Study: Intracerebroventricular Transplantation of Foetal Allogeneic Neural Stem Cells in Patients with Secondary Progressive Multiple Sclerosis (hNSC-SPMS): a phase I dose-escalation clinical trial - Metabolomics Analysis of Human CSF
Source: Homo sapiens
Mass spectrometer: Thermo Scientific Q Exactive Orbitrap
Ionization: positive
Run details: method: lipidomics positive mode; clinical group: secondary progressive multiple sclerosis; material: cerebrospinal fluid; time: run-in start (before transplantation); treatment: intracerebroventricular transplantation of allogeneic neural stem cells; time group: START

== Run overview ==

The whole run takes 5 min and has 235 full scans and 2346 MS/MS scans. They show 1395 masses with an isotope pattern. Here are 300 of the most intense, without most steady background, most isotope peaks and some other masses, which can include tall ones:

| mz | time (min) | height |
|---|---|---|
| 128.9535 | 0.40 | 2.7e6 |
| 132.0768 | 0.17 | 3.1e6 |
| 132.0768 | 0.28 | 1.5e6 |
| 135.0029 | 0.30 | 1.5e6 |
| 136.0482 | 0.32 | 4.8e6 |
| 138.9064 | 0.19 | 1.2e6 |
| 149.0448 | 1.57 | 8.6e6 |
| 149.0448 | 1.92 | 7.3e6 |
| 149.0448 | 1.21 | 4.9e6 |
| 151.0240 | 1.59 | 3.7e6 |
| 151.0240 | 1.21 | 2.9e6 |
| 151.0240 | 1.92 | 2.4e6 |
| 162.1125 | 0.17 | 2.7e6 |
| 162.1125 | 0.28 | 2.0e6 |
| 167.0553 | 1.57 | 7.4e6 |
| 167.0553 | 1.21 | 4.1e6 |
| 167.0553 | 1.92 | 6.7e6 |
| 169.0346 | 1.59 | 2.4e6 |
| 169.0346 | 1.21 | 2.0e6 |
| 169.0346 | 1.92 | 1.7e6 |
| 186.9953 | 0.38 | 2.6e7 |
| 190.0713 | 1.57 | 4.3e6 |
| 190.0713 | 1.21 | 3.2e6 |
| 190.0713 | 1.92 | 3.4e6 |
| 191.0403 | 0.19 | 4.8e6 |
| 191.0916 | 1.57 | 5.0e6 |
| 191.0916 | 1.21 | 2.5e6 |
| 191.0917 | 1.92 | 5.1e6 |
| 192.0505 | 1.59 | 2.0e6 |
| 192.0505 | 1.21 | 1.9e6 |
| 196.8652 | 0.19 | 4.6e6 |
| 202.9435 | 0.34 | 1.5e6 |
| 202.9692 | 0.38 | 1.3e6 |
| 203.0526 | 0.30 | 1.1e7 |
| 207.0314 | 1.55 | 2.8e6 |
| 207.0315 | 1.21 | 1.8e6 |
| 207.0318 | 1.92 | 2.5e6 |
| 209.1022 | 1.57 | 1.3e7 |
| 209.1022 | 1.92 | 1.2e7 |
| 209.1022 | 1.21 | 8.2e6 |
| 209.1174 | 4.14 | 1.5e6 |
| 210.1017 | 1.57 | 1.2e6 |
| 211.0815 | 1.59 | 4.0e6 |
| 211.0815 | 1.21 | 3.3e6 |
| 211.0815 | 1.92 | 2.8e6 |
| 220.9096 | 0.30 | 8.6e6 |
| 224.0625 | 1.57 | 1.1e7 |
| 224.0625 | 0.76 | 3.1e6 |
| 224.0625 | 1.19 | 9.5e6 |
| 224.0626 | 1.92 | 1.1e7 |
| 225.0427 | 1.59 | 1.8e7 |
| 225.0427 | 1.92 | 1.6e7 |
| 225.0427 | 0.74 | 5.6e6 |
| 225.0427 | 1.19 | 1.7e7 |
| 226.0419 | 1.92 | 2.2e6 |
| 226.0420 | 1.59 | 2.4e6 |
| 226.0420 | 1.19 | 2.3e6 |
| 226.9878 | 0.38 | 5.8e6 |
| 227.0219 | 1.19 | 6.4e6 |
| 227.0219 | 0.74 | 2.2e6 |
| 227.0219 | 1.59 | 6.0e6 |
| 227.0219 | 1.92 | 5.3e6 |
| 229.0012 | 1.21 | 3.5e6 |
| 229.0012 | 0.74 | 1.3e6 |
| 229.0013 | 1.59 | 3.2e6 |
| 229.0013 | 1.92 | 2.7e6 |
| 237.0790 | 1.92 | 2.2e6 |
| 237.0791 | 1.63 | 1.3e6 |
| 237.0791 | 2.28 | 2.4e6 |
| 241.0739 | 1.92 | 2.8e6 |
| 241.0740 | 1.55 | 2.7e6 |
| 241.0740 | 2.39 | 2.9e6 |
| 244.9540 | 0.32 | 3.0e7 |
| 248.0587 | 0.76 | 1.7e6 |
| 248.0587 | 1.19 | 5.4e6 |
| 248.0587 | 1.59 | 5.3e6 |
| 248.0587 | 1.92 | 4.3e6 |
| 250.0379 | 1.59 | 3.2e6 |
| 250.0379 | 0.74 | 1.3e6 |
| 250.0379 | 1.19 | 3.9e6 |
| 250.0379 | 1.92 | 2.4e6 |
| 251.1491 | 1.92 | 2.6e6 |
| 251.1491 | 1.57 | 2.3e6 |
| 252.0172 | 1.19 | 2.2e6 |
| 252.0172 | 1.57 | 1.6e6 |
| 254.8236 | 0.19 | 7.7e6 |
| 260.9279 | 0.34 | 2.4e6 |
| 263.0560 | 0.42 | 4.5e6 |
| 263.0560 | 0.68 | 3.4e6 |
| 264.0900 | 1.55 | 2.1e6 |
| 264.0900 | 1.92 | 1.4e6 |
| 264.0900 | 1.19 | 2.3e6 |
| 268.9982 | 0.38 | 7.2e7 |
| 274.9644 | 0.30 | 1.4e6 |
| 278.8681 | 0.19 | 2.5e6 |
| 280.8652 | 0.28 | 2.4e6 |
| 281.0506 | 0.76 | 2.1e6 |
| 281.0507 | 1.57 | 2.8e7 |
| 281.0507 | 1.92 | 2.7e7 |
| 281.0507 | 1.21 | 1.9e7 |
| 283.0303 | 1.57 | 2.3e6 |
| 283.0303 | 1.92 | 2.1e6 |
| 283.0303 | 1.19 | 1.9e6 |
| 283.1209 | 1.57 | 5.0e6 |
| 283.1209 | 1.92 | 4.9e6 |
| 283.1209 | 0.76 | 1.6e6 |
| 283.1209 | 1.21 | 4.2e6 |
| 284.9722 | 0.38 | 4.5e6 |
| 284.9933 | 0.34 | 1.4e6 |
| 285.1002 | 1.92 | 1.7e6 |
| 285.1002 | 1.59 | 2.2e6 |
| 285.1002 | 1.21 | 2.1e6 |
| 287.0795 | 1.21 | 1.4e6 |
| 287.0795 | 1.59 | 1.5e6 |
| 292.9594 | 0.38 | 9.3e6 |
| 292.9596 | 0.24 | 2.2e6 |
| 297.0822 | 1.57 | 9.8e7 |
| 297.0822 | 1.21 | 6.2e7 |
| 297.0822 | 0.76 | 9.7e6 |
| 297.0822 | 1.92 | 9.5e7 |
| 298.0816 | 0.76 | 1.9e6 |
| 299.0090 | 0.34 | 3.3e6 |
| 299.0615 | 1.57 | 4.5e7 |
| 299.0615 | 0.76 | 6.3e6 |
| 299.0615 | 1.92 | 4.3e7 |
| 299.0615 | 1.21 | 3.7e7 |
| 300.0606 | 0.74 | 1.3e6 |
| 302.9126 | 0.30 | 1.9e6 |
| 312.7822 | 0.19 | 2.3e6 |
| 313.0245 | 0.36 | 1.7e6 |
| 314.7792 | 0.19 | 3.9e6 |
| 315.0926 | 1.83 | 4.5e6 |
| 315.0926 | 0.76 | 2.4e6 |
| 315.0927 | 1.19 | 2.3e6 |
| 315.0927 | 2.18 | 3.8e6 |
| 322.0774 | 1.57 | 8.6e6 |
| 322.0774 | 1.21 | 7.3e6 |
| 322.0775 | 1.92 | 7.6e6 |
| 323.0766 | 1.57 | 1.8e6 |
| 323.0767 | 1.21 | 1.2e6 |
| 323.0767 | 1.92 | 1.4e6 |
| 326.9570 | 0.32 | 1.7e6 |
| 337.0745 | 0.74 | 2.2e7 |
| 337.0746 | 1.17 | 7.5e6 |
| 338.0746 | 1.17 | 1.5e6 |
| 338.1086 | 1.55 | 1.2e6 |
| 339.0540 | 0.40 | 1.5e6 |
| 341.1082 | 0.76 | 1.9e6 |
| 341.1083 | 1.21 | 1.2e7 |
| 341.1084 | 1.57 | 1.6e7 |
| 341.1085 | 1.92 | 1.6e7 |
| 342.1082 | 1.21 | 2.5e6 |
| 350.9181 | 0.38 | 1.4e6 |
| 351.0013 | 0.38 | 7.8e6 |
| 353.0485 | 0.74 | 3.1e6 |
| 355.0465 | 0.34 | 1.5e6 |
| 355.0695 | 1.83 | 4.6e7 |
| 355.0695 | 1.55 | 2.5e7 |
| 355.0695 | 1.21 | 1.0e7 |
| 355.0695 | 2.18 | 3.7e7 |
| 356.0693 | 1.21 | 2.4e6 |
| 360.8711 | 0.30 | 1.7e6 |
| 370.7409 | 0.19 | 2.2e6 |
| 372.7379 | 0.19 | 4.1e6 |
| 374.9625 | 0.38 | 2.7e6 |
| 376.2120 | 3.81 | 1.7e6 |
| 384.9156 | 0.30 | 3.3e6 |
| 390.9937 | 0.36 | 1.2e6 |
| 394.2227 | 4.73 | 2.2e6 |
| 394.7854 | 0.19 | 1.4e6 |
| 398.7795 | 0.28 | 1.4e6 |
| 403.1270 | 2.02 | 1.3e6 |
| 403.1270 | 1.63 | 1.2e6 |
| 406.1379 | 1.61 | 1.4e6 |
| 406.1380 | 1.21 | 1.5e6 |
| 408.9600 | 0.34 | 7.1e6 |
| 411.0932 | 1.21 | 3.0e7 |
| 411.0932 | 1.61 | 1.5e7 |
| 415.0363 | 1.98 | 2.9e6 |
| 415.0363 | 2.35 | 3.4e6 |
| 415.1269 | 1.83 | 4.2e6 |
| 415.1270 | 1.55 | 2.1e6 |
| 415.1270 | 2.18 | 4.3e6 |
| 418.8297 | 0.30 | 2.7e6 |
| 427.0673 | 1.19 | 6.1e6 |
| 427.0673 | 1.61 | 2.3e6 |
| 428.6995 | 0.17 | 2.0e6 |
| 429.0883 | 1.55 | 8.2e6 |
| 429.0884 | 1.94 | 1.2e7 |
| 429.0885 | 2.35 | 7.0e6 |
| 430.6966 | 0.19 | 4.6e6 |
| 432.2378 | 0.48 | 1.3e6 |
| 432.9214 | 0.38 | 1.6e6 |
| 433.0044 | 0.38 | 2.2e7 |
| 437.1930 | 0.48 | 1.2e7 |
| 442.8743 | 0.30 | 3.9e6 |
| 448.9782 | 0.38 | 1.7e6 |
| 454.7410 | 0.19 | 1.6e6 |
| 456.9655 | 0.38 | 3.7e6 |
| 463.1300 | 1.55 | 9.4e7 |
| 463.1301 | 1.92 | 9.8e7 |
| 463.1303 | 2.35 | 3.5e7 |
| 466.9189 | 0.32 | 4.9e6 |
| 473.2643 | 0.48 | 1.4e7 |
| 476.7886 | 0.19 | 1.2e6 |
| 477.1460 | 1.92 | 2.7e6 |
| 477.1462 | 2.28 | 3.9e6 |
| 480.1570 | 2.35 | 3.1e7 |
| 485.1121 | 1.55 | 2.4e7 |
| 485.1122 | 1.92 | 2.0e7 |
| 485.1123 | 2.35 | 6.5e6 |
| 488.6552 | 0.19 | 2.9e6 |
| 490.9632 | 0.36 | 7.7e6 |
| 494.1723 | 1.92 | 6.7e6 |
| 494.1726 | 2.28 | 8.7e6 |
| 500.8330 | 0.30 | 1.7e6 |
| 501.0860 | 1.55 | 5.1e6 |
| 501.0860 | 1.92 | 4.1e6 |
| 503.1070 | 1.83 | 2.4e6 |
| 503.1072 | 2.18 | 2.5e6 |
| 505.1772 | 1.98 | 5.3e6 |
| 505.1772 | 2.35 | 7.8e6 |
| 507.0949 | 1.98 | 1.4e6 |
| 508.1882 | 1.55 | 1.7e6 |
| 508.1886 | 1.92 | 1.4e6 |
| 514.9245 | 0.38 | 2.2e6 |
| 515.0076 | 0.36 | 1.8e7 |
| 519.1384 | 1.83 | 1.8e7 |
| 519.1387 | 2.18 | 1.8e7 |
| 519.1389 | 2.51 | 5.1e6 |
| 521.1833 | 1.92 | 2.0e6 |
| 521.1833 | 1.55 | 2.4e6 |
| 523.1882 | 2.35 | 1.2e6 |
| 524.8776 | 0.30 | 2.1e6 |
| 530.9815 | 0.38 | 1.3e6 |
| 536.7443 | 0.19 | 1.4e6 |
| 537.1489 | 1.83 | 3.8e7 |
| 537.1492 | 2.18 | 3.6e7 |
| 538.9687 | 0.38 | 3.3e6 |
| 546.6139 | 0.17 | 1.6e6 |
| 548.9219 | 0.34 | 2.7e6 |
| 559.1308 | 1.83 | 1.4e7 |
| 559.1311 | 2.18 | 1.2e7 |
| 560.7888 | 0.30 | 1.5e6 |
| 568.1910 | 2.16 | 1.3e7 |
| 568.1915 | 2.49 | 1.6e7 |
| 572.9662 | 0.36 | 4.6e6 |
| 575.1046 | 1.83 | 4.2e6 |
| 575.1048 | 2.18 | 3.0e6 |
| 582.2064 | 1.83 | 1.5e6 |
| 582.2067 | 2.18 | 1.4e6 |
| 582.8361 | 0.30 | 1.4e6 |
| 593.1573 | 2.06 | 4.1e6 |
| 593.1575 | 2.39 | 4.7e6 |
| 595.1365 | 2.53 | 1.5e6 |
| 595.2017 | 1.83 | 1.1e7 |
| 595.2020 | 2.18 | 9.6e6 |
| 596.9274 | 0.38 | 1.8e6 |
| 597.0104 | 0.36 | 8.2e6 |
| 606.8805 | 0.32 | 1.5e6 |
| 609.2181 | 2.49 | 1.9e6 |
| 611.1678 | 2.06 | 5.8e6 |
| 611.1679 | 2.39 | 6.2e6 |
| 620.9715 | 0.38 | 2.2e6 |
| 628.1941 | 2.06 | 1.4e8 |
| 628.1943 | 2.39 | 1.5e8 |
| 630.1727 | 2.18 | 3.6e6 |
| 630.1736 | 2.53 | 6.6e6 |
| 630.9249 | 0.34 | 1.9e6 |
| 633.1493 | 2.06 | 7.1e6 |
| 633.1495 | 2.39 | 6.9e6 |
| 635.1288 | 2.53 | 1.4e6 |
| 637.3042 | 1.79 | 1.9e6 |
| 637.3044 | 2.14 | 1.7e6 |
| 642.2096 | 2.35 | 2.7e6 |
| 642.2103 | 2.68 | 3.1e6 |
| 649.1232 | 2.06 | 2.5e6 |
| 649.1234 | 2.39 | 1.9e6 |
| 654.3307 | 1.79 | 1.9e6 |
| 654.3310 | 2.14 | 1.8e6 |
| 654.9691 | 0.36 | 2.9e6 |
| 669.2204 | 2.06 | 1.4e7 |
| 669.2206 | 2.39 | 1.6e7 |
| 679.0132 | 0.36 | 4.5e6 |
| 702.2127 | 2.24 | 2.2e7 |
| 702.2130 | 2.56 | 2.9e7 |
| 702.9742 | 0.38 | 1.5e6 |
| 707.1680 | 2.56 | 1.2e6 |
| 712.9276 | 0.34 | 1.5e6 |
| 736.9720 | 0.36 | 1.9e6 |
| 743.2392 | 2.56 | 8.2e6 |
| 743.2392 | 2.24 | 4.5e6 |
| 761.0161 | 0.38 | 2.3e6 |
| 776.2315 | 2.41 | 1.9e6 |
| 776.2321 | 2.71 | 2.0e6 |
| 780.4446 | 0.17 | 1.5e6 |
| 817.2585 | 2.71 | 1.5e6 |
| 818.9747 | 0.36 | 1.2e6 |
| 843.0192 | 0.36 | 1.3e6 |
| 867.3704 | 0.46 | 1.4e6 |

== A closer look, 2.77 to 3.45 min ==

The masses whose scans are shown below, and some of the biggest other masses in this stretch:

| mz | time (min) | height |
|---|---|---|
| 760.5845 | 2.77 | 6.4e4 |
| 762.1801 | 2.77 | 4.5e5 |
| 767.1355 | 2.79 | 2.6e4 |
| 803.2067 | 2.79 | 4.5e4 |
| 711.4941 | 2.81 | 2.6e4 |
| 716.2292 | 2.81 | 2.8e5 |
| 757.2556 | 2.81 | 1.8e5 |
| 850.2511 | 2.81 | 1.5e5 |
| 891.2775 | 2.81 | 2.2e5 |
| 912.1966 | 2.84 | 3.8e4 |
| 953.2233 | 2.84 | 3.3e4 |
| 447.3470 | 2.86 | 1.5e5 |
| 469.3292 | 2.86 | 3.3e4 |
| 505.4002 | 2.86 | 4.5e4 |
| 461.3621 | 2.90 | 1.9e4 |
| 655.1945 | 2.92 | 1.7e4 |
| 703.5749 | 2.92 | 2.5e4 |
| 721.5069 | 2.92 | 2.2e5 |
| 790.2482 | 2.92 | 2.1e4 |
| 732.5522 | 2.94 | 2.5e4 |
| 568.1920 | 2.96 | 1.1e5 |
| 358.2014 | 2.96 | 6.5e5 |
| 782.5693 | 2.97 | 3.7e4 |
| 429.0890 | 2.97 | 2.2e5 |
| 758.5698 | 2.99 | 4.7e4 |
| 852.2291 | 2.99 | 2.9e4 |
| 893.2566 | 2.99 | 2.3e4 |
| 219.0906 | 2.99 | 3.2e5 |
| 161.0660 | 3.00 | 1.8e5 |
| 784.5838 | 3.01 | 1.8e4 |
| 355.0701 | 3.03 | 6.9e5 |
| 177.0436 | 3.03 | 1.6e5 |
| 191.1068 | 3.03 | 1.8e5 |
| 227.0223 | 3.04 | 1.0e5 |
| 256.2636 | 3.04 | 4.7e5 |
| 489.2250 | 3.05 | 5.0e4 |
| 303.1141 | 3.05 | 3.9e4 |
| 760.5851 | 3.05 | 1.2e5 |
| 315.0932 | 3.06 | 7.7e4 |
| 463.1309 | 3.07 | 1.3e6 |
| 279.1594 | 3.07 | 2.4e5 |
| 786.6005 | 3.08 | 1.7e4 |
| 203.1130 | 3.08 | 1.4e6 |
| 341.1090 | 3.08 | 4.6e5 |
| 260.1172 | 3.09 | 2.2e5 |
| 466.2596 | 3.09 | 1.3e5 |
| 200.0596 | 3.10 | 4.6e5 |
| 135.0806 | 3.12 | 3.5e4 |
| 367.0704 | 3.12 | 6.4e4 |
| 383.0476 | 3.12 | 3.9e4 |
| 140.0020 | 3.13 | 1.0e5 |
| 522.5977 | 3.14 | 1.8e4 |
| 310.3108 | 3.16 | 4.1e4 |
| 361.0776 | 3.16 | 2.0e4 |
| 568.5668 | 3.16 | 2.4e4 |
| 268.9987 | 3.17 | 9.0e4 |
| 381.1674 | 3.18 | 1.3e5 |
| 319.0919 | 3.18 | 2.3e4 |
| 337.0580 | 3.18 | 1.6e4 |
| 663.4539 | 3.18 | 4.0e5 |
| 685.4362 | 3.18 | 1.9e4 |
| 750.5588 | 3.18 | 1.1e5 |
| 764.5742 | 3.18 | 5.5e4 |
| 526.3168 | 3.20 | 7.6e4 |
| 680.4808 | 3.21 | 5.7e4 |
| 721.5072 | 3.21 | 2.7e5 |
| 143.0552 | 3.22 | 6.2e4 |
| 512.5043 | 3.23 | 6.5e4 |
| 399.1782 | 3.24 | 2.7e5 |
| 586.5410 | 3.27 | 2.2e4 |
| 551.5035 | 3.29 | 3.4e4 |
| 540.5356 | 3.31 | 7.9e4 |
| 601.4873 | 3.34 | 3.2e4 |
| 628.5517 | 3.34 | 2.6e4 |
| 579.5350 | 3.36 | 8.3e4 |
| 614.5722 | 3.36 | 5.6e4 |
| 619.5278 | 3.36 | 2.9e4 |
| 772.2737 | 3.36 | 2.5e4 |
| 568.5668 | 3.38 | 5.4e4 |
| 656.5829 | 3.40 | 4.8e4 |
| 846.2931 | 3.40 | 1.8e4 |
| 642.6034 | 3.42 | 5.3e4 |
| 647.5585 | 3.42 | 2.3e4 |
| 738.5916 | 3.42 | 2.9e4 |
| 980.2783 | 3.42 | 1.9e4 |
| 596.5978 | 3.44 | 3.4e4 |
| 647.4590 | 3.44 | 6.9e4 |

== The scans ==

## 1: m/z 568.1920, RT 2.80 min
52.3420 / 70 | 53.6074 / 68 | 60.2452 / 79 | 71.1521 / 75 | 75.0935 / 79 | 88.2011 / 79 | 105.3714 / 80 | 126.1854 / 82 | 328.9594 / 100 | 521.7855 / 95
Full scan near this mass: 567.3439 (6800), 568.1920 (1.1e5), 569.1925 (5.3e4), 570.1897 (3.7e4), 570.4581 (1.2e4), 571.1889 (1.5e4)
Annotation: Reads as siloxane background ion. A better scan would help confirm this. Confidence 0.93.

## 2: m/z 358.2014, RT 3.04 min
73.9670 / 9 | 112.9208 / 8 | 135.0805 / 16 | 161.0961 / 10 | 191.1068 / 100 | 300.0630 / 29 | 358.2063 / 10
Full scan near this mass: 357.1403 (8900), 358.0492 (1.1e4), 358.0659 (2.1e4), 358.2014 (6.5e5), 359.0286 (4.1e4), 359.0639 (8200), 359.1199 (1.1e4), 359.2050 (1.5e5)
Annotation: [M+NH4]+ of C21H24O4, probably Bisphenol A diglycidyl ether, CC(C)(c1ccc(OCC2CO2)cc1)c1ccc(OCC2CO2)cc1. Confidence 0.87. Class: Benzene and substituted derivatives.
Assigned peaks:
135.0805 = C9H11O+
161.0961 = C11H13O+
191.1068 = C12H15O2+ (piece *C(C)(C)c1ccc(OCC2CO2)cc1)
358.2063 = C21H28NO4+ (precursor)
Chance of each structure for C21H24O4 [M+NH4]+:
Bisphenol A diglycidyl ether, CC(C)(c1ccc(OCC2CO2)cc1)c1ccc(OCC2CO2)cc1, p=87%
something else, p=13%

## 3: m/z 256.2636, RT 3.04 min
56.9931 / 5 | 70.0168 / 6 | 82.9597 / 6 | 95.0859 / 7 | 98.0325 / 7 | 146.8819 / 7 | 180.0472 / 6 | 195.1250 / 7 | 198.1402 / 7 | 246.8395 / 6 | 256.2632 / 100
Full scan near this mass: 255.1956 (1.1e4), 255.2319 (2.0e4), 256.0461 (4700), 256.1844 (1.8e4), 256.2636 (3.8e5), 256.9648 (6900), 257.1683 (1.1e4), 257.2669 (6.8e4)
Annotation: The ion is C16H34NO+. A better scan would help confirm this.

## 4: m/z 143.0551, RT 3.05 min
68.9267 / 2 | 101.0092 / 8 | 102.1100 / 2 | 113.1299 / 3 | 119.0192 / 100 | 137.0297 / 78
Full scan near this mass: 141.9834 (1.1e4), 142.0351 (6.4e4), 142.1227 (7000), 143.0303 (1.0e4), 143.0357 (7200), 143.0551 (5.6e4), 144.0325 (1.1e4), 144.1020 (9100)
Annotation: Likely magnesium adduct ion: MgC5H11O3+. Confidence 0.75.

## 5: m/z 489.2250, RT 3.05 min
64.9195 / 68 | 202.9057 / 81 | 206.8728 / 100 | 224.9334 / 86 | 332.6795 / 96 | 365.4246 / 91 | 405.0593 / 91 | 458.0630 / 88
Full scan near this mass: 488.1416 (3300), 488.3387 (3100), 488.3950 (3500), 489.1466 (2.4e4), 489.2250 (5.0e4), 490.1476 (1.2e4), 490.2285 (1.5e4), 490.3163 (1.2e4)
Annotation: The ion is C28H34NaO6+. Another ion of the same compound would help confirm this. Some main peaks are unassigned, so the spectrum may be mixed.

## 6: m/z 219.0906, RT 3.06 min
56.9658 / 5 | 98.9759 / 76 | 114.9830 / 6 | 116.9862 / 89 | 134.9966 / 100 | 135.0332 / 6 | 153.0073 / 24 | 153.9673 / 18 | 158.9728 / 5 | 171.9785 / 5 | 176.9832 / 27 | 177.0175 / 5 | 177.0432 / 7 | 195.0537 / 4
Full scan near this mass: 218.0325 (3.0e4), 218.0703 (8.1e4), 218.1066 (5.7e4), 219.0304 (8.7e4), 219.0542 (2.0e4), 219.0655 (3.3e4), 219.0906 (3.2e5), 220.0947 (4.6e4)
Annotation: Likely calcium adduct ion: CaC8H19O4+. Confidence 0.91.

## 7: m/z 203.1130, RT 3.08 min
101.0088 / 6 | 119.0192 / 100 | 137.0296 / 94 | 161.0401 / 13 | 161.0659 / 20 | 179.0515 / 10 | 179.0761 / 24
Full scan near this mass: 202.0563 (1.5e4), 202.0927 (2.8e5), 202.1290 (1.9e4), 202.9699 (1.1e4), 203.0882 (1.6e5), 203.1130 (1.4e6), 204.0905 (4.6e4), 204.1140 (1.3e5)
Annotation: Likely magnesium adduct ion: MgC8H19O4+. Confidence 0.80.

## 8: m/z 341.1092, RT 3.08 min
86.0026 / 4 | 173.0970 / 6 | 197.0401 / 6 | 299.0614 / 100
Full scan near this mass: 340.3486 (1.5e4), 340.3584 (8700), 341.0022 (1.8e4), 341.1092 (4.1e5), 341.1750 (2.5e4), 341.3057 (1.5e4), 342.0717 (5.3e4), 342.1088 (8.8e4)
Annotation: Reads as siloxane background ion. Confidence 0.95.

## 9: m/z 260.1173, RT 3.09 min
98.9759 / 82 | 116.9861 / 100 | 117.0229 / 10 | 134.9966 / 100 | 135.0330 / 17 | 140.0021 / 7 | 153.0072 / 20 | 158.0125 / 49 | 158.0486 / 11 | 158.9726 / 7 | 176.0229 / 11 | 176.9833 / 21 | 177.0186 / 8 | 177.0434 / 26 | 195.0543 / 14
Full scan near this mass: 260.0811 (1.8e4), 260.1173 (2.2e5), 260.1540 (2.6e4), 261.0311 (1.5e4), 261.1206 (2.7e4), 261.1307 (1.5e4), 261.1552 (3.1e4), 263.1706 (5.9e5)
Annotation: Likely calcium adduct ion: CaC10H22NO4+. Confidence 0.93.

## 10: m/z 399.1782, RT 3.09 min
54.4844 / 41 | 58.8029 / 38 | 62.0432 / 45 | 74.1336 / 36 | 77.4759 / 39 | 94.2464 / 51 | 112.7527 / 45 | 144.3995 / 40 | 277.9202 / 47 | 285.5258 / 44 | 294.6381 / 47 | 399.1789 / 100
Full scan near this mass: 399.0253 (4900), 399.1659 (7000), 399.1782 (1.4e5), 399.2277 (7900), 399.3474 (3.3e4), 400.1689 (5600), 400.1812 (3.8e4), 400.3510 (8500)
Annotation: Tentative composition C21H28NaO6+. Another ion of the same compound would help confirm this. Some main peaks are unassigned, so the spectrum may be mixed.

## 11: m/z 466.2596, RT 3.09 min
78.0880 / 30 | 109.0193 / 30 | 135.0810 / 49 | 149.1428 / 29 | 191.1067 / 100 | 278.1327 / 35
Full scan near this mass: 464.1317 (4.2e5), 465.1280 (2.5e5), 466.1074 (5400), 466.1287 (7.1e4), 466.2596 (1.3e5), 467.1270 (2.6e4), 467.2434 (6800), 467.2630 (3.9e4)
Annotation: Ion C28H36NO5+, likely [M+NH4]+ of C28H32O5; structure open. Confidence 0.87. Class: Benzene and substituted derivatives. A better scan would help confirm this.
Assigned peaks:
135.0810 = C9H11O+
191.1067 = C12H15O2+
Chance of each structure for C28H32O5 [M+NH4]+:
CC(C)(c1ccc(OCC(O)COCc2ccccc2)cc1)c1ccc(OCC2CO2)cc1 (in silico), p=16%
something else, p=84%

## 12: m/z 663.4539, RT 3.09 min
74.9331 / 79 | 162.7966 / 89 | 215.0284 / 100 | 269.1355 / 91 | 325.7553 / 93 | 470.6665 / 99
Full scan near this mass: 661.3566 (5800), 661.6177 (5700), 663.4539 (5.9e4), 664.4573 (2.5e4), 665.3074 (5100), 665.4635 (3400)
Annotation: The ion is C42H64O4P+. A better scan would help confirm this. Some main peaks are unassigned, so the spectrum may be mixed.

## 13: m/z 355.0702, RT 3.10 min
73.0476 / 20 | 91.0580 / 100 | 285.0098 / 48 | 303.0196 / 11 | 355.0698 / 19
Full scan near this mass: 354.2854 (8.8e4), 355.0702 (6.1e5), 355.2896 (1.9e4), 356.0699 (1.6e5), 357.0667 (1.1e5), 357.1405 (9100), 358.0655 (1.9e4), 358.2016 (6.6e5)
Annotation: Reads as siloxane background ion. Confidence 0.95.

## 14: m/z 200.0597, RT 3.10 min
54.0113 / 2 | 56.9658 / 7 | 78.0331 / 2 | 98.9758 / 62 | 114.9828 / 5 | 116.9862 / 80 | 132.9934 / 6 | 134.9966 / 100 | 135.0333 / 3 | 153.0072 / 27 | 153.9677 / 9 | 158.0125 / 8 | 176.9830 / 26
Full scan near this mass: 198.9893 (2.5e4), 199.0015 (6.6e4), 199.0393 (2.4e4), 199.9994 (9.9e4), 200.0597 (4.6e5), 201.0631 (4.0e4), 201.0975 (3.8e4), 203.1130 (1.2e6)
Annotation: Likely calcium adduct ion: CaC8H13N2Na+. Confidence 0.68.

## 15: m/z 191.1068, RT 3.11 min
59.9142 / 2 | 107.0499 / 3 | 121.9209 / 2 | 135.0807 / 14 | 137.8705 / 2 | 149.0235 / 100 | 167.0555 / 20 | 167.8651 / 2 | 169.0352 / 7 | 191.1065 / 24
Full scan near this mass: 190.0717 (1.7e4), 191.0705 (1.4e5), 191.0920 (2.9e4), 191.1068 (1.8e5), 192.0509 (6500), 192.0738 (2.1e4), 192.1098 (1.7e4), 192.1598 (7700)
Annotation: The ion is C12H15O2+. Another ion of the same compound would help confirm this. Some main peaks are unassigned, so the spectrum may be mixed.

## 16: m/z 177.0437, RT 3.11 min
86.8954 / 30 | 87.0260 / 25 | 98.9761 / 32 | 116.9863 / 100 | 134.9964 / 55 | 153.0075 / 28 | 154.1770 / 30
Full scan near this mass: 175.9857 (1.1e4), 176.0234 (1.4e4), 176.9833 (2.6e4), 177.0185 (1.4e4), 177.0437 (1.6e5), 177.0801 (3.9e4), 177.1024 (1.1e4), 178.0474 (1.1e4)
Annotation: Likely calcium adduct ion: CaC5H13O4+. Confidence 0.96.

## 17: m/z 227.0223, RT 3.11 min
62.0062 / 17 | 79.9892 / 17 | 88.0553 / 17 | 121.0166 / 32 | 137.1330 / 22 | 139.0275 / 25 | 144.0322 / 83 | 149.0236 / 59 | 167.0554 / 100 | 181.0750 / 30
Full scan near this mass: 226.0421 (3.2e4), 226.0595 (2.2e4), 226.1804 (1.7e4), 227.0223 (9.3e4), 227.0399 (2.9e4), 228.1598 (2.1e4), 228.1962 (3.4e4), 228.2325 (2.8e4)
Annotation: Reads as siloxane background ion. Confidence 0.95. The spectrum may be mixed.

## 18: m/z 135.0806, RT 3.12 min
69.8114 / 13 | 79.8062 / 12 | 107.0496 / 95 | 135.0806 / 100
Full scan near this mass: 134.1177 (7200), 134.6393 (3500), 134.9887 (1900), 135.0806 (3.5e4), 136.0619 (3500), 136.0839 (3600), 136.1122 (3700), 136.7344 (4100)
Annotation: The ion is C9H11O+. A better scan would help confirm this. Confidence 0.98.
Assigned peaks:
107.0496 = C7H7O+
135.0806 = C9H11O+ (precursor)
Chance of each structure for C9H10O [M+H]+:
anol, CC=Cc1ccc(O)cc1, p=11%
3-methyl-2-oxabicyclo[3.3.1]nona-1(8),5(9),6-triene, CC1Cc2cccc(c2)O1, p=6%
Chromane, c1ccc2c(c1)CCCO2, p=5%
2-ethoxybicyclo[4.1.0]hepta-1(6),2,4-triene, CCOc1cccc2c1C2, p=4%
something else, p=74%

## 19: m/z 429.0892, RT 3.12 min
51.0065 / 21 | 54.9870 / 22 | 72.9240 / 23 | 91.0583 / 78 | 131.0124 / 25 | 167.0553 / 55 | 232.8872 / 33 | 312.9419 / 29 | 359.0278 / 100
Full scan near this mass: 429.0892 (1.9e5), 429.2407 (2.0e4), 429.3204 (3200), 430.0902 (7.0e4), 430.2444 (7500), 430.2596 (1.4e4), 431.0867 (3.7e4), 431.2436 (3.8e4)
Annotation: Reads as siloxane background ion. A better scan would help confirm this. Confidence 0.93.

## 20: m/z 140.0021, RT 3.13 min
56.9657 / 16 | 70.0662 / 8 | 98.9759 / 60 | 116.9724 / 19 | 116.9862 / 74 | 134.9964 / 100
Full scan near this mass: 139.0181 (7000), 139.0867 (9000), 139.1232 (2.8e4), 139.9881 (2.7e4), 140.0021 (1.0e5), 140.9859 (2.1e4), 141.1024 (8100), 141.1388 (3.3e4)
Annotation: Reads as inorganic or metal-containing ion. Confidence 0.80.

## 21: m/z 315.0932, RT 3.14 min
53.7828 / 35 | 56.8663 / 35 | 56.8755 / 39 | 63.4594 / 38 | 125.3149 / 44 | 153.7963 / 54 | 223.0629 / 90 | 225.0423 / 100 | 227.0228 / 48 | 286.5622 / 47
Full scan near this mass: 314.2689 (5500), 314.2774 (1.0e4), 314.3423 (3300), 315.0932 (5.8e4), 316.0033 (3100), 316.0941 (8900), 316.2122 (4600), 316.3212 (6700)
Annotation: Reads as siloxane background ion. Confidence 0.95.

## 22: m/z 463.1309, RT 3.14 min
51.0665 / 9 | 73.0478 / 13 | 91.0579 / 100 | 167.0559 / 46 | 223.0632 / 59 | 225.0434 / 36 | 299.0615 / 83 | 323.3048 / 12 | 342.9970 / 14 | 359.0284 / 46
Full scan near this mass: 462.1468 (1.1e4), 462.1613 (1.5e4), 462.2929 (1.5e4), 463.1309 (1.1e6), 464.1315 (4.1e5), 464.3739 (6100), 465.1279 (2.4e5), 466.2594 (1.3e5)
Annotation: Reads as siloxane background ion. Confidence 0.90.

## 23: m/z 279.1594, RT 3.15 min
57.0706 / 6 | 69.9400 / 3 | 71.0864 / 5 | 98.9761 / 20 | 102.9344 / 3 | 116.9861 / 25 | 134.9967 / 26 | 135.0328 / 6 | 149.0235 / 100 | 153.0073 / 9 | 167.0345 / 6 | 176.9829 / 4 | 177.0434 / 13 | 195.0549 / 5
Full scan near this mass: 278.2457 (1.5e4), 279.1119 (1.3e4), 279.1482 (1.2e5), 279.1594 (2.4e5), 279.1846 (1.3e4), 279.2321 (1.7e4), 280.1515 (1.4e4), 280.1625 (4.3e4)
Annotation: [M+H]+ of C16H22O4; best candidate, uncertain: MEHP, CCCCC(CC)COC(=O)c1ccccc1C(=O)O. Confidence 0.54. Class: Benzene and substituted derivatives.
Assigned peaks:
57.0706 = C4H9+
71.0864 = C5H11+
149.0235 = C8H5O3+
167.0345 = C8H7O4+
Chance of each structure for C16H22O4 [M+H]+:
MEHP, CCCCC(CC)COC(=O)c1ccccc1C(=O)O, p=54%
Dibutyl phthalate, CCCCOC(=O)c1ccccc1C(=O)OCCCC, p=8%
Octyl hydrogen phthalate, CCCCCCCCOC(=O)c1ccccc1C(=O)O, p=6%
Diisobutyl phthalate, CC(C)COC(=O)c1ccccc1C(=O)OCC(C)C, p=4%
something else, p=28%

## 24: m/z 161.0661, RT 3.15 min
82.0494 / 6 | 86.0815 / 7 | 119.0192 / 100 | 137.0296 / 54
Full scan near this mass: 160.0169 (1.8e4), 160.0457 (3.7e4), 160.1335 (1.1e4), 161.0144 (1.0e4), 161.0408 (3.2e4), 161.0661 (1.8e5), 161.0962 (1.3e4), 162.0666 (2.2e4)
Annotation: Likely magnesium adduct ion: MgC5H13O4+. A better scan would help confirm this. Confidence 0.79.

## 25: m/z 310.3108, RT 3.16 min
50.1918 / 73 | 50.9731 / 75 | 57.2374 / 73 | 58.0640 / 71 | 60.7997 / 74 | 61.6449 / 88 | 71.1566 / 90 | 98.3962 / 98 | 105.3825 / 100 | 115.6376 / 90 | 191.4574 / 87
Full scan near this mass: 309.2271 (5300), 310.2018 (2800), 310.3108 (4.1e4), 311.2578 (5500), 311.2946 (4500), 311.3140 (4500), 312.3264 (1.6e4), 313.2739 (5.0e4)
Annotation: Tentative composition C20H40NO+. A better scan would help confirm this. Some main peaks are unassigned, so the spectrum may be mixed.

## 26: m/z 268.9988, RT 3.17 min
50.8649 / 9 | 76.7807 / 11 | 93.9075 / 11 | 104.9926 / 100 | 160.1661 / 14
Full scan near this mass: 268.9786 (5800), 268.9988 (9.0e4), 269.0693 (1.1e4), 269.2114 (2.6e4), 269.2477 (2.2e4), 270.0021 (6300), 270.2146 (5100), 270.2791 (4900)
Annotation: Likely salt cluster ion: C6H9O6Na4+. A better scan would help confirm this. Confidence 0.95.

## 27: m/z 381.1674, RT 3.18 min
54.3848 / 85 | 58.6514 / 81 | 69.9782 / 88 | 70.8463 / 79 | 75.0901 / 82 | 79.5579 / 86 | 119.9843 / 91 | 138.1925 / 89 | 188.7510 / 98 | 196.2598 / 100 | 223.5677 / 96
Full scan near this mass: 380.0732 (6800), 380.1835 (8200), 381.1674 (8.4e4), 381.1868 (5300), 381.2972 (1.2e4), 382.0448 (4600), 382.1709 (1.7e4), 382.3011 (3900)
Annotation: Tentative composition C21H26NaO5+. Some main peaks are unassigned, so the spectrum may be mixed.

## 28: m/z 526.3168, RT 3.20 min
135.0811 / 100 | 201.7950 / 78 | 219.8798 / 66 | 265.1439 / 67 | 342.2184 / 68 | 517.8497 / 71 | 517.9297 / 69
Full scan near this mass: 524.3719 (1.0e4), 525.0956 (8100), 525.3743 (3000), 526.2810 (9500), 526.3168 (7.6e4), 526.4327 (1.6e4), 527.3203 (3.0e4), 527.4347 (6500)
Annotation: Tentative composition C31H44NO6+. A better scan would help confirm this. Some main peaks are unassigned, so the spectrum may be mixed.

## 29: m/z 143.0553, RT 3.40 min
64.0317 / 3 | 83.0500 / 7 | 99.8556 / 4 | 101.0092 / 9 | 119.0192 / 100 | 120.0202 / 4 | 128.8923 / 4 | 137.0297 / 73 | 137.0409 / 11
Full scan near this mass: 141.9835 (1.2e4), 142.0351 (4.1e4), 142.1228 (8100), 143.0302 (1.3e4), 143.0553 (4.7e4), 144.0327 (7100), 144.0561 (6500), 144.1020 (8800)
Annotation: Likely magnesium adduct ion: MgC5H11O3+. Confidence 0.75.

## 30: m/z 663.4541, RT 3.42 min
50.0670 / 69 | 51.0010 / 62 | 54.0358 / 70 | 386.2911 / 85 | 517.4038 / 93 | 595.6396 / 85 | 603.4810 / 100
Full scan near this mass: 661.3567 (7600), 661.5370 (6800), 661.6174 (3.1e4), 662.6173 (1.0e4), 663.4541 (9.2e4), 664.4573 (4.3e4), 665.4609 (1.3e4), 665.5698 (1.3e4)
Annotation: Tentative composition C42H64O4P+. A better scan would help confirm this. Some main peaks are unassigned, so the spectrum may be mixed.

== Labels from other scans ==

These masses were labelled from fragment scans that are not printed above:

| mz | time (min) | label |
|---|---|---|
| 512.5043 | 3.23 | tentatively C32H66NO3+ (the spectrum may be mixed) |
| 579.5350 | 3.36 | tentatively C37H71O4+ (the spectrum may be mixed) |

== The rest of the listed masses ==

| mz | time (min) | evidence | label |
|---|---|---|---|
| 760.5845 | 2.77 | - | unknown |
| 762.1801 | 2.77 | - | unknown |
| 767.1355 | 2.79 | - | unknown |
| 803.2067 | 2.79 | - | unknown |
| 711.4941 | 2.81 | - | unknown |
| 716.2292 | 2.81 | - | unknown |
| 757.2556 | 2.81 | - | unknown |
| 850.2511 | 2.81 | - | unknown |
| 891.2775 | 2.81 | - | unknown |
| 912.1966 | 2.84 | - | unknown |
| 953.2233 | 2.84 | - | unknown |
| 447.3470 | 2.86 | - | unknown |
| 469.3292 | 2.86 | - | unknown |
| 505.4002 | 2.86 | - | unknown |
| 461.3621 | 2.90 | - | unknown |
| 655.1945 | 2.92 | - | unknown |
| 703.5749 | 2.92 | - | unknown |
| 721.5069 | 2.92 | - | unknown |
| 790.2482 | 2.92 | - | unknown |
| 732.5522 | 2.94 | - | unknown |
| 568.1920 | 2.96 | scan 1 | probably a siloxane background ion |
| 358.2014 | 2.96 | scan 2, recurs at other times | likely Bisphenol A diglycidyl ether, C21H24O4 [M+NH4]+, usually a lab contaminant (perhaps background, or a peak's tail) |
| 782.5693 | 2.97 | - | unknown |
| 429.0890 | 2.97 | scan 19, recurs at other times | probably a siloxane background ion (perhaps background, or a peak's tail) |
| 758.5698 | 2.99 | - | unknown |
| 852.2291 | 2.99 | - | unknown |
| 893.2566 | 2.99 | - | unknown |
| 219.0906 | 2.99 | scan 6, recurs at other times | probably a calcium adduct ion (perhaps background, or a peak's tail) |
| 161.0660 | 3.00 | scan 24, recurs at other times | probably a magnesium adduct ion (perhaps background, or a peak's tail) |
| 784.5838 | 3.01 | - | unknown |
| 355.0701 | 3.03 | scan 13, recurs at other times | probably a siloxane background ion (perhaps background, or a peak's tail) |
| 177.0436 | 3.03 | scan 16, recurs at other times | probably a calcium adduct ion (perhaps background, or a peak's tail) |
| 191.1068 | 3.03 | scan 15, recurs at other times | probably C12H15O2+ (the spectrum may be mixed) (perhaps background, or a peak's tail) |
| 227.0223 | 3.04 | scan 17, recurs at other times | probably a siloxane background ion (perhaps background, or a peak's tail) |
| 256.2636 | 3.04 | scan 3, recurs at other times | probably C16H34NO+ (perhaps background, or a peak's tail) |
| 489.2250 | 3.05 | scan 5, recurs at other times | probably C28H34NaO6+ (the spectrum may be mixed) (perhaps background, or a peak's tail) |
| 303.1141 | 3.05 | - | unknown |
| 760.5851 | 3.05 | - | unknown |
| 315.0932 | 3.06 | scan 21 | probably a siloxane background ion |
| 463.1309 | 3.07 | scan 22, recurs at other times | probably a siloxane background ion (perhaps background, or a peak's tail) |
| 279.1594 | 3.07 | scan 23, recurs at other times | tentatively MEHP, C16H22O4 [M+H]+, usually a lab contaminant (perhaps background, or a peak's tail) |
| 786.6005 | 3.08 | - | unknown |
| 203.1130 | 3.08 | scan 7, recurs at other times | probably a magnesium adduct ion (perhaps background, or a peak's tail) |
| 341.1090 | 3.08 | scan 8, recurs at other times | probably a siloxane background ion (perhaps background, or a peak's tail) |
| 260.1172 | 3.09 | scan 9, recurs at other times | probably a calcium adduct ion (perhaps background, or a peak's tail) |
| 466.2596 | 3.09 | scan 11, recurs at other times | probably C28H32O5 [M+NH4]+ (perhaps background, or a peak's tail) |
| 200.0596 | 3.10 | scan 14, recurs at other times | probably a calcium adduct ion (perhaps background, or a peak's tail) |
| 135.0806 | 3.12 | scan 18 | probably C9H11O+ |
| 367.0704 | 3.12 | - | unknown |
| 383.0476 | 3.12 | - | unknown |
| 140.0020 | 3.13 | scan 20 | probably an inorganic or metal-containing ion |
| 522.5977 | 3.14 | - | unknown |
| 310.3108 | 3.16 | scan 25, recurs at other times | tentatively C20H40NO+ (the spectrum may be mixed) (perhaps background, or a peak's tail) |
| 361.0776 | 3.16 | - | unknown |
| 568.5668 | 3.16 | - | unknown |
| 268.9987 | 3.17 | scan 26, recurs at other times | probably a salt cluster ion (perhaps background, or a peak's tail) |
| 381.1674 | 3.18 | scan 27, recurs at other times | tentatively C21H26NaO5+ (the spectrum may be mixed) (perhaps background, or a peak's tail) |
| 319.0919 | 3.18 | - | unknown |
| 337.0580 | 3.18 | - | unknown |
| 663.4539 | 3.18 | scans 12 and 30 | probably C42H64O4P+ (the spectrum may be mixed), which with 685.4362 and 680.4808 fits [M+H]+ of C42H63O4P |
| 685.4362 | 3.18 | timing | probably [M+Na]+ of the molecule that gives 663.4539 (C42H63O4P) |
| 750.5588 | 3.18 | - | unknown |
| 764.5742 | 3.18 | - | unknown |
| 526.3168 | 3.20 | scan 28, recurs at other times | tentatively C31H44NO6+ (the spectrum may be mixed) (perhaps background, or a peak's tail) |
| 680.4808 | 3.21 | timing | probably [M+NH4]+ of the molecule that gives 663.4539 (C42H63O4P) |
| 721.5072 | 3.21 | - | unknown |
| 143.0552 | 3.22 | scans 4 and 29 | probably a magnesium adduct ion |
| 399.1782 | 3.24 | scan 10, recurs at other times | tentatively C21H28NaO6+ (the spectrum may be mixed) (perhaps background, or a peak's tail) |
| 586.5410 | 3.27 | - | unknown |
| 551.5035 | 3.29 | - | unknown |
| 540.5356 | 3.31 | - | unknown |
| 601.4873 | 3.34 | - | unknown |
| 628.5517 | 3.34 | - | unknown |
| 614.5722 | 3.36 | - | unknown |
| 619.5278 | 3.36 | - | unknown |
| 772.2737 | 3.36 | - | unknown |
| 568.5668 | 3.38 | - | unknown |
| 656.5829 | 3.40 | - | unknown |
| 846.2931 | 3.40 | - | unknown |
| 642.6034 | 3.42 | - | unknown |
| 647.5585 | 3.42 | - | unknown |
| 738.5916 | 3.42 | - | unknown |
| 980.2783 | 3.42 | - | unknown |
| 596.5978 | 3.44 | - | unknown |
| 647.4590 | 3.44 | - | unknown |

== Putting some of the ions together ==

- At 3.18 min, 3 masses probably come from one molecule, C42H63O4P: 663.4539 [M+H]+, 685.4362 [M+Na]+ and 680.4808 [M+NH4]+.